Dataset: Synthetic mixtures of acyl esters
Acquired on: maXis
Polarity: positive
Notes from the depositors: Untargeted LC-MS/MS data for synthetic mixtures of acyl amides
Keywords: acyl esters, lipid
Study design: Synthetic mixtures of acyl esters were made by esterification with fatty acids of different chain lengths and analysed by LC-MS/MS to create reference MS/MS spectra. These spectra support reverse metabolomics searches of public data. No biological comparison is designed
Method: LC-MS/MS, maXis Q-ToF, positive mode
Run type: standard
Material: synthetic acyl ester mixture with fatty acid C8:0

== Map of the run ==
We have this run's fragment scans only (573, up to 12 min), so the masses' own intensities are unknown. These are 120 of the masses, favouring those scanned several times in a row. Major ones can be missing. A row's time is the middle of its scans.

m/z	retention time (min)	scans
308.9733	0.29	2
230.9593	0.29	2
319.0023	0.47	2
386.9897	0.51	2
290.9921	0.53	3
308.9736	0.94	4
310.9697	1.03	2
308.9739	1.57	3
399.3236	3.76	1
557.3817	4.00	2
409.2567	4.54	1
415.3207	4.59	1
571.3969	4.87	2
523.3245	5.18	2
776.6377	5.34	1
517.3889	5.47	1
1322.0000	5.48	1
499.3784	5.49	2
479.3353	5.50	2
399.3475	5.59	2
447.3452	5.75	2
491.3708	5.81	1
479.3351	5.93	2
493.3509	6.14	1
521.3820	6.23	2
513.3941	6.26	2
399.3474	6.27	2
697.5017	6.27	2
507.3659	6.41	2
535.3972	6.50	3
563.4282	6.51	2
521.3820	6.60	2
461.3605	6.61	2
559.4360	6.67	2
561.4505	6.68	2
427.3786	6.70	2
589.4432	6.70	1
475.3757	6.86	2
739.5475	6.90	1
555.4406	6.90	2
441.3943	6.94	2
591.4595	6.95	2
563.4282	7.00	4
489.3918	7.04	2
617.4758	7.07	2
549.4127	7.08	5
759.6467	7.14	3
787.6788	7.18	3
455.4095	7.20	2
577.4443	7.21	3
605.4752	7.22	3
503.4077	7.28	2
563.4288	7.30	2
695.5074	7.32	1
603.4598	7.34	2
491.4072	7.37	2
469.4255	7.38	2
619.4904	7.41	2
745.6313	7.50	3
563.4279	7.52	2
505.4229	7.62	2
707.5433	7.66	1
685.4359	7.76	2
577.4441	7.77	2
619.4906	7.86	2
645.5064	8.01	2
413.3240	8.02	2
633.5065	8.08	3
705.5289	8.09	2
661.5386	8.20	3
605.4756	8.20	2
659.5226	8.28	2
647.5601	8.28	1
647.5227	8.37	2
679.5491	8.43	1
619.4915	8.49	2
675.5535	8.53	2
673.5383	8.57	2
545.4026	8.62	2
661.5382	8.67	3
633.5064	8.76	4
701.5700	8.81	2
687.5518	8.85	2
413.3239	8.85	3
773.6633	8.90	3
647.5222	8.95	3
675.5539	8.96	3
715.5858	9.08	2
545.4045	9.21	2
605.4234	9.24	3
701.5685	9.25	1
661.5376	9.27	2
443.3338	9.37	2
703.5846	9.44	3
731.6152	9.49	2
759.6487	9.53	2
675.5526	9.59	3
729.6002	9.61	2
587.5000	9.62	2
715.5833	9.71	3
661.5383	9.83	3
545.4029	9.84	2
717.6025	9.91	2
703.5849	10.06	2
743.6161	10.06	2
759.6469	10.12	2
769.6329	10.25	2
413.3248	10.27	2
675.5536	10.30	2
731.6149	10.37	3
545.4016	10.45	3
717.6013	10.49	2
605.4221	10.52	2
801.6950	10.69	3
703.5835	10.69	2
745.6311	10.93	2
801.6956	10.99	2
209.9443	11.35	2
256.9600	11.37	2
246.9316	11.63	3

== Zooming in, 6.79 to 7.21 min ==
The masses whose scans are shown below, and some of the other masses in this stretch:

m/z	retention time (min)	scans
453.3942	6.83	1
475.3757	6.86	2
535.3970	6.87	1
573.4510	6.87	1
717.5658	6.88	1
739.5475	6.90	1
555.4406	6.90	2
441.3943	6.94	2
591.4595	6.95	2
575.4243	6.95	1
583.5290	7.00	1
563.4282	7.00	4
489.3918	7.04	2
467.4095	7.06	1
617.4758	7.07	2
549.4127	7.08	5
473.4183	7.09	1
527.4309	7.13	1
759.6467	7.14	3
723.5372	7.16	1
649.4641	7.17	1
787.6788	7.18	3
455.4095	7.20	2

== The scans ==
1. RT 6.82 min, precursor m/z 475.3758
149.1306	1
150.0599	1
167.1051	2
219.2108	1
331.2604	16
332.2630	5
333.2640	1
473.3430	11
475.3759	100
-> Likely formula C28H52O4 ([M+Na]+, ion C28H52NaO4+). A better scan would help confirm this. Estimated probability 0.91.
Annotated peaks: m/z 475.3759 precursor; m/z 331.2604 C20H36NaO2+; m/z 219.2108 C16H27+; m/z 167.1051 C8H16NaO2+

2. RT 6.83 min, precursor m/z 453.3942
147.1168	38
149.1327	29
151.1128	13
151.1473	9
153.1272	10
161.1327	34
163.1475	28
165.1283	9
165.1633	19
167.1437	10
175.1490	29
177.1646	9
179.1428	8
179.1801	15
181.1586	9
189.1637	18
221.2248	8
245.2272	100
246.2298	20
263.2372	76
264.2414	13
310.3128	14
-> Elutes with scan 1, and the two masses fit one molecule, C28H52O4, as [M+Na]+ there and [M+H]+ here. That would make the ion C28H53O4+.
Annotated peaks: m/z 263.2372 C18H31O+; m/z 245.2272 C18H29+; m/z 189.1637 C14H21+; m/z 181.1586 C12H21O+; m/z 179.1801 C13H23+; m/z 179.1428 C12H19O+; m/z 177.1646 C13H21+; m/z 175.1490 C13H19+; m/z 167.1437 C11H19O+; m/z 165.1633 C12H21+; m/z 163.1475 C12H19+; m/z 161.1327 C12H17+; m/z 153.1272 C10H17O+; m/z 151.1473 C11H19+; m/z 149.1327 C11H17+; m/z 147.1168 C11H15+

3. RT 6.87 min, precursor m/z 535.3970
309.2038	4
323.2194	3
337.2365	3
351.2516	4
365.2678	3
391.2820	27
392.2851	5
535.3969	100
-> Tentative composition C30H56NaO6+. Estimated probability 0.58.
Annotated peaks: m/z 391.2820 C22H40NaO4+; m/z 365.2678 C22H37O4+; m/z 337.2365 C20H33O4+; m/z 323.2194 C17H32NaO4+; m/z 309.2038 C16H30NaO4+

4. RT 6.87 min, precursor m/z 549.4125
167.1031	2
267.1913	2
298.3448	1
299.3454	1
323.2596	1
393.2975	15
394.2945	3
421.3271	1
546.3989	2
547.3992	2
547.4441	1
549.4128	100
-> Likely formula C31H58O6 ([M+Na]+, ion C31H58NaO6+). A better scan would help confirm this. Estimated probability 0.91.
Annotated peaks: m/z 549.4128 precursor; m/z 393.2975 C22H42NaO4+

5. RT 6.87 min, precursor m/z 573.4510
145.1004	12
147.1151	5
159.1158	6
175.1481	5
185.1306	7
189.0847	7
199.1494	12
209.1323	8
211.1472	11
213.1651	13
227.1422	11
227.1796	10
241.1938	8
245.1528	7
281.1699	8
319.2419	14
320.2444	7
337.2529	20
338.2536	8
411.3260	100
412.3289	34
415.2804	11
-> Tentative composition C36H61O5+. Estimated probability 0.83.
Annotated peaks: m/z 411.3260 C28H43O2+; m/z 245.1528 C16H21O2+; m/z 227.1796 C17H23+; m/z 227.1422 C16H19O+; m/z 211.1472 C16H19+; m/z 209.1323 C16H17+; m/z 175.1481 C13H19+; m/z 159.1158 C12H15+; m/z 145.1004 C11H13+

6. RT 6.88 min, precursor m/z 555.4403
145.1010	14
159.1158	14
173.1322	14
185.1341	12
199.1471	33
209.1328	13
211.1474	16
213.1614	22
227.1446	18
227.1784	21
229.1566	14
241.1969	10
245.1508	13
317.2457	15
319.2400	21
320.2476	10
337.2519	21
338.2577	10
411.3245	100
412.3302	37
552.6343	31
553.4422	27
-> Tentative composition C36H59O4+. Estimated probability 0.58.
Annotated peaks: m/z 411.3245 C28H43O2+; m/z 337.2519 C24H33O+; m/z 227.1784 C17H23+; m/z 211.1474 C16H19+; m/z 209.1328 C16H17+; m/z 199.1471 C15H19+; m/z 173.1322 C13H17+; m/z 159.1158 C12H15+; m/z 145.1010 C11H13+

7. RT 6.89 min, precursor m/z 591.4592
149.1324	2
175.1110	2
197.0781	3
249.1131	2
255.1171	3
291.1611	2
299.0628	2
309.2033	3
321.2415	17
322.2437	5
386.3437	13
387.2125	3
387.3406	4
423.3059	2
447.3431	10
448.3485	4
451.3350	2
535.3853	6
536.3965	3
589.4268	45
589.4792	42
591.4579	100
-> Tentative composition C34H64NaO6+. This ion alone may not settle the call.

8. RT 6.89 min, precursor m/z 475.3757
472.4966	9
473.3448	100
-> Ion formula C28H52NaO4+; adduct and structure open. A better scan would help confirm this. Much of the strong signal is not assigned to this ion.

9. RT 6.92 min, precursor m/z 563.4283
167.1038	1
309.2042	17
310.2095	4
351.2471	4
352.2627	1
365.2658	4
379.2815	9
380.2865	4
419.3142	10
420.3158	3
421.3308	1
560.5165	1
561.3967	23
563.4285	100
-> Tentative composition C32H60NaO6+. Estimated probability 0.55.
Annotated peaks: m/z 563.4285 precursor; m/z 421.3308 C26H45O4+; m/z 419.3142 C24H44NaO4+; m/z 379.2815 C21H40NaO4+; m/z 365.2658 C20H38NaO4+; m/z 309.2042 C16H30NaO4+; m/z 167.1038 C8H16NaO2+

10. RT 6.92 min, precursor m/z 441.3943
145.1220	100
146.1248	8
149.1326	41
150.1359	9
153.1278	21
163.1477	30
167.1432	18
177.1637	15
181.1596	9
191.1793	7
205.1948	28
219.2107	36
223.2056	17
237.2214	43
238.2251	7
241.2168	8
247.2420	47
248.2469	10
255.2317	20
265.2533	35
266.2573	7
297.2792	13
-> Tentatively 9-octadecan-9-yloxy-9-oxononanoic acid, CCCCCCCCCC(CCCCCCCC)OC(=O)CCCCCCCC(=O)O or a related isomer (C27H52O4, [M+H]+). Estimated probability 0.52.
Annotated peaks: m/z 297.2792 C19H37O2+; m/z 265.2533 C18H33O+; m/z 255.2317 C16H31O2+; m/z 241.2168 C15H29O2+; m/z 237.2214 C16H29O+; m/z 223.2056 C15H27O+; m/z 219.2107 C16H27+; m/z 205.1948 C15H25+; m/z 191.1793 C14H23+; m/z 177.1637 C13H21+; m/z 167.1432 C11H19O+; m/z 163.1477 C12H19+; m/z 153.1278 C10H17O+; m/z 149.1326 C11H17+; m/z 145.1220 C8H17O2+

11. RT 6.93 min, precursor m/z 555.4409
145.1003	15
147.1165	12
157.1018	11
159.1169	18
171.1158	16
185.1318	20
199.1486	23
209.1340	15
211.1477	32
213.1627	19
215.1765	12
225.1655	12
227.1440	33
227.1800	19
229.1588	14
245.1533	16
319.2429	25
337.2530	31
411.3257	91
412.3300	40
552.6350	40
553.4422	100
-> Tentative composition C36H59O4+.

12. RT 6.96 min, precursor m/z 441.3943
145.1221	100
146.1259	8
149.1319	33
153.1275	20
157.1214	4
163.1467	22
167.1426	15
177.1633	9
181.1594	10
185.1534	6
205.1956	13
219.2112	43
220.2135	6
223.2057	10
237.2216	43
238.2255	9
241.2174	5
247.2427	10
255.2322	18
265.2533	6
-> Tentatively 9-octadecan-9-yloxy-9-oxononanoic acid, CCCCCCCCCC(CCCCCCCC)OC(=O)CCCCCCCC(=O)O or a related isomer (C27H52O4, [M+H]+). Estimated probability 0.52. Likely class: Fatty Acyls.
Annotated peaks: m/z 265.2533 C18H33O+; m/z 255.2322 C16H31O2+; m/z 237.2216 C16H29O+; m/z 223.2057 C15H27O+; m/z 219.2112 C16H27+; m/z 205.1956 C15H25+; m/z 185.1534 C11H21O2+; m/z 181.1594 C12H21O+; m/z 177.1633 C13H21+; m/z 167.1426 C11H19O+; m/z 157.1214 C9H17O2+; m/z 153.1275 C10H17O+; m/z 149.1319 C11H17+; m/z 145.1221 C8H17O2+

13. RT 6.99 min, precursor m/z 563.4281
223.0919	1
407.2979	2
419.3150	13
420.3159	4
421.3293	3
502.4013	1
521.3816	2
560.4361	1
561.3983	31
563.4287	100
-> Tentative composition C32H60NaO6+.

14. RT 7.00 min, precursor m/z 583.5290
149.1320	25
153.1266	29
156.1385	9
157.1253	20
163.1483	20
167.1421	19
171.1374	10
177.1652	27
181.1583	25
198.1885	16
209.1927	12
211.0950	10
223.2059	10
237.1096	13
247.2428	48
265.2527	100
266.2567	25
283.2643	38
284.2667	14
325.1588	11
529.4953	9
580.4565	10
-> Tentatively 12-(12-hydroxyoctadecanoyloxy)octadecanoic acid, CCCCCCC(O)CCCCCCCCCCC(=O)OC(CCCCCC)CCCCCCCCCCC(=O)O or a related isomer (C36H70O5, [M+H]+). Estimated probability 0.51.
Annotated peaks: m/z 265.2527 C18H33O+; m/z 247.2428 C18H31+; m/z 223.2059 C15H27O+; m/z 181.1583 C12H21O+; m/z 171.1374 C10H19O2+; m/z 167.1421 C11H19O+; m/z 163.1483 C12H19+; m/z 153.1266 C10H17O+; m/z 149.1320 C11H17+
Chance of each structure for C36H70O5 [M+H]+: 12-(12-hydroxyoctadecanoyloxy)octadecanoic acid, CCCCCCC(O)CCCCCCCCCCC(=O)OC(CCCCCC)CCCCCCCCCCC(=O)O: 23%; 12-(7-hydroxyoctadecanoyloxy)octadecanoic acid, CCCCCCCCCCCC(O)CCCCCC(=O)OC(CCCCCC)CCCCCCCCCCC(=O)O: 8%; 2-(12-hydroxyoctadecanoyloxy)octadecanoic acid, CCCCCCCCCCCCCCCCC(OC(=O)CCCCCCCCCCC(O)CCCCCC)C(=O)O: 8%; 2-(18-hydroxyoctadecanoyloxy)octadecanoic acid, CCCCCCCCCCCCCCCCC(OC(=O)CCCCCCCCCCCCCCCCCO)C(=O)O: 4%; something else: 57%

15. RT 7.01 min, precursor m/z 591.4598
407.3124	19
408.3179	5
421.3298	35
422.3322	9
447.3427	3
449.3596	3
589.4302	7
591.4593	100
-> Tentative composition C34H64NaO6+. Estimated probability 0.69.
Annotated peaks: m/z 591.4593 precursor; m/z 449.3596 C26H50NaO4+; m/z 447.3427 C26H48NaO4+; m/z 407.3124 C23H44NaO4+

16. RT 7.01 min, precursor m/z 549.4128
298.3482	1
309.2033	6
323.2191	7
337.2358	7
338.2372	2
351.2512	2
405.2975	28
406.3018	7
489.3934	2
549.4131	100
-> Tentative composition C31H58NaO6+.
Annotated peaks: m/z 549.4131 precursor; m/z 489.3934 C31H53O4+; m/z 405.2975 C23H42NaO4+; m/z 351.2512 C19H36NaO4+; m/z 337.2358 C18H34NaO4+; m/z 323.2191 C17H32NaO4+; m/z 309.2033 C16H30NaO4+

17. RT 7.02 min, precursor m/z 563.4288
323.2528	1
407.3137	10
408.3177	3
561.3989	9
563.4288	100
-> Tentative composition C32H60NaO6+. A better scan would help confirm this.

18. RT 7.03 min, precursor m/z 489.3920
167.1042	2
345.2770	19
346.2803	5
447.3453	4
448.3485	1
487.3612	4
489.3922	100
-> Likely formula C29H54O4 ([M+Na]+, ion C29H54NaO4+). This ion alone may not settle the call. Estimated probability 0.93.
Annotated peaks: m/z 489.3922 precursor; m/z 447.3453 C26H48NaO4+ (loss of C3H6); m/z 345.2770 C21H38NaO2+; m/z 167.1042 C8H16NaO2+

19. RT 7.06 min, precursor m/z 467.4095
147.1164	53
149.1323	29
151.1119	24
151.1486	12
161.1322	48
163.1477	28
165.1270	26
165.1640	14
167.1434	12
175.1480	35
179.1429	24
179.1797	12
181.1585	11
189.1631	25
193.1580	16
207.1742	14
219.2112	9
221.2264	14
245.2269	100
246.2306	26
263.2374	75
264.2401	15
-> Elutes with scan 18, and the two masses fit one molecule, C29H54O4, as [M+Na]+ there and [M+H]+ here. So this ion is probably C29H55O4+.
Annotated peaks: m/z 263.2374 C18H31O+; m/z 245.2269 C18H29+; m/z 221.2264 C16H29+; m/z 219.2112 C16H27+; m/z 207.1742 C14H23O+; m/z 193.1580 C13H21O+; m/z 189.1631 C14H21+; m/z 181.1585 C12H21O+; m/z 179.1797 C13H23+; m/z 179.1429 C12H19O+; m/z 175.1480 C13H19+; m/z 167.1434 C11H19O+; m/z 165.1640 C12H21+; m/z 165.1270 C11H17O+; m/z 163.1477 C12H19+; m/z 161.1322 C12H17+; m/z 151.1486 C11H19+; m/z 151.1119 C10H15O+; m/z 149.1323 C11H17+; m/z 147.1164 C11H15+
Chance of each structure for C29H54O4 [M+H]+: CCCCCCCCCCC(=O)OC(CC=CCCCCCCCC(=O)O)CCCCCC: 17%; CCCCCCCCC=CCCCCCC(CC(=O)O)OC(=O)CCCCCCCCCC (in silico): 3%; something else: 80%

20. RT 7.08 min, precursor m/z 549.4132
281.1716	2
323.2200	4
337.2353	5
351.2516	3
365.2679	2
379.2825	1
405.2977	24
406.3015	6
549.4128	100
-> Likely formula C31H58O6 ([M+Na]+, ion C31H58NaO6+). Estimated probability 0.78.
Annotated peaks: m/z 549.4128 precursor; m/z 405.2977 C23H42NaO4+; m/z 379.2825 C21H40NaO4+; m/z 365.2679 C22H37O4+; m/z 337.2353 C18H34NaO4+; m/z 323.2200 C17H32NaO4+; m/z 281.1716 C14H26NaO4+

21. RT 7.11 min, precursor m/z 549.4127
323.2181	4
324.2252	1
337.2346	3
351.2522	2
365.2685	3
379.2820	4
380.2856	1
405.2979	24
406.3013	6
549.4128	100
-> Likely formula C31H58O6 ([M+Na]+, ion C31H58NaO6+). Estimated probability 0.78.
Annotated peaks: m/z 549.4128 precursor; m/z 405.2979 C23H42NaO4+; m/z 379.2820 C21H40NaO4+; m/z 365.2685 C22H37O4+; m/z 351.2522 C21H35O4+; m/z 337.2346 C18H34NaO4+; m/z 323.2181 C17H32NaO4+

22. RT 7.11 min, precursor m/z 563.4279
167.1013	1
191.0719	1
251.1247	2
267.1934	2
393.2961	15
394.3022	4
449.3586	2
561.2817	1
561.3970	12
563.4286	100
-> Likely formula C32H60O6 ([M+Na]+, ion C32H60NaO6+). Estimated probability 0.77.
Annotated peaks: m/z 563.4286 precursor; m/z 449.3586 C26H50NaO4+; m/z 393.2961 C22H42NaO4+; m/z 267.1934 C14H28NaO3+; m/z 251.1247 C12H20NaO4+

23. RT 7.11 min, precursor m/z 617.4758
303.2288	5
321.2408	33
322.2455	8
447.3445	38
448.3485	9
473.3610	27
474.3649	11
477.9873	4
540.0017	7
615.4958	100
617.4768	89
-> Tentative composition C36H66NaO6+. This ion alone may not settle the call.

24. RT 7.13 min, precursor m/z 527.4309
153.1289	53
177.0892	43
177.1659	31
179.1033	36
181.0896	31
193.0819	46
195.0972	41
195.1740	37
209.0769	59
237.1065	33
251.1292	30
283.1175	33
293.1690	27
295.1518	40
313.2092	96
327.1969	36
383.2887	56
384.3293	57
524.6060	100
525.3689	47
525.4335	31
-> This mass peaks at the same time as that of scan 4, and the two masses fit one molecule, C31H58O6, as [M+Na]+ there and [M+H]+ here. So this ion is probably C31H59O6+.

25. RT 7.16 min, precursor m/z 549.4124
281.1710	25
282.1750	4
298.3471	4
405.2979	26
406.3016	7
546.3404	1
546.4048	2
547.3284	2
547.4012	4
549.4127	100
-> Tentative composition C31H58NaO6+. A better scan would help confirm this.

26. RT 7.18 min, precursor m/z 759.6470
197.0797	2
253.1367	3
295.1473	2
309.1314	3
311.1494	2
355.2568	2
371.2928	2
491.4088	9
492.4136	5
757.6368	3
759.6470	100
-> Tentative composition C46H88NaO6+. Estimated probability 0.63.
Annotated peaks: m/z 759.6470 precursor; m/z 491.4088 C31H55O4+; m/z 371.2928 C23H40NaO2+; m/z 309.1314 C14H22NaO6+

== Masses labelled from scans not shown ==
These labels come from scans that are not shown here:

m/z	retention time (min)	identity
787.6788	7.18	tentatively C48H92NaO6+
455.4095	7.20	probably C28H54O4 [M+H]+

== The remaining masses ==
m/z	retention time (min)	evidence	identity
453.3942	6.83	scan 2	probably C28H52O4 [M+H]+
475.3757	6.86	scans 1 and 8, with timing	probably [M+Na]+ of the molecule that gives 453.3942 (C28H52O4)
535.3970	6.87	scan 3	tentatively C30H56NaO6+
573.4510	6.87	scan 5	tentatively C36H61O5+
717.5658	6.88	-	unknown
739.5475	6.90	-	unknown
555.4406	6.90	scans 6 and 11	tentatively C36H59O4+
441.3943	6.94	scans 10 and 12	tentatively 9-octadecan-9-yloxy-9-oxononanoic acid or an isomer, C27H52O4 [M+H]+
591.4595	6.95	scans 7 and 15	tentatively C34H64NaO6+
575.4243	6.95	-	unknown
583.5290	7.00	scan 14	tentatively 12-(12-hydroxyoctadecanoyloxy)octadecanoic acid or an isomer, C36H70O5 [M+H]+, usually a lab contaminant
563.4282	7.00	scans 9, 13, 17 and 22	probably C32H60O6 [M+Na]+
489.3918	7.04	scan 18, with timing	probably [M+Na]+ of the molecule that gives 467.4095 (C29H54O4)
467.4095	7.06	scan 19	probably C29H54O4 [M+H]+
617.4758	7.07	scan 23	tentatively C36H66NaO6+
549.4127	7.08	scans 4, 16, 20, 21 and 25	probably C31H58O6 [M+Na]+
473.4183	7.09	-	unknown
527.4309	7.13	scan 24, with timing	probably [M+H]+ of the molecule that gives 549.4127 (C31H58O6)
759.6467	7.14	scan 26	tentatively C46H88NaO6+
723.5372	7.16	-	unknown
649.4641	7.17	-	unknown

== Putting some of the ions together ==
- At 6.83 min, 2 masses probably come from one molecule, C28H52O4: 453.3942 [M+H]+ and 475.3757 [M+Na]+.
- At 7.06 min, 2 masses probably come from one molecule, C29H54O4: 467.4095 [M+H]+ and 489.3918 [M+Na]+.
- At 7.08 min, 2 masses probably come from one molecule, C31H58O6: 549.4127 [M+Na]+ and 527.4309 [M+H]+.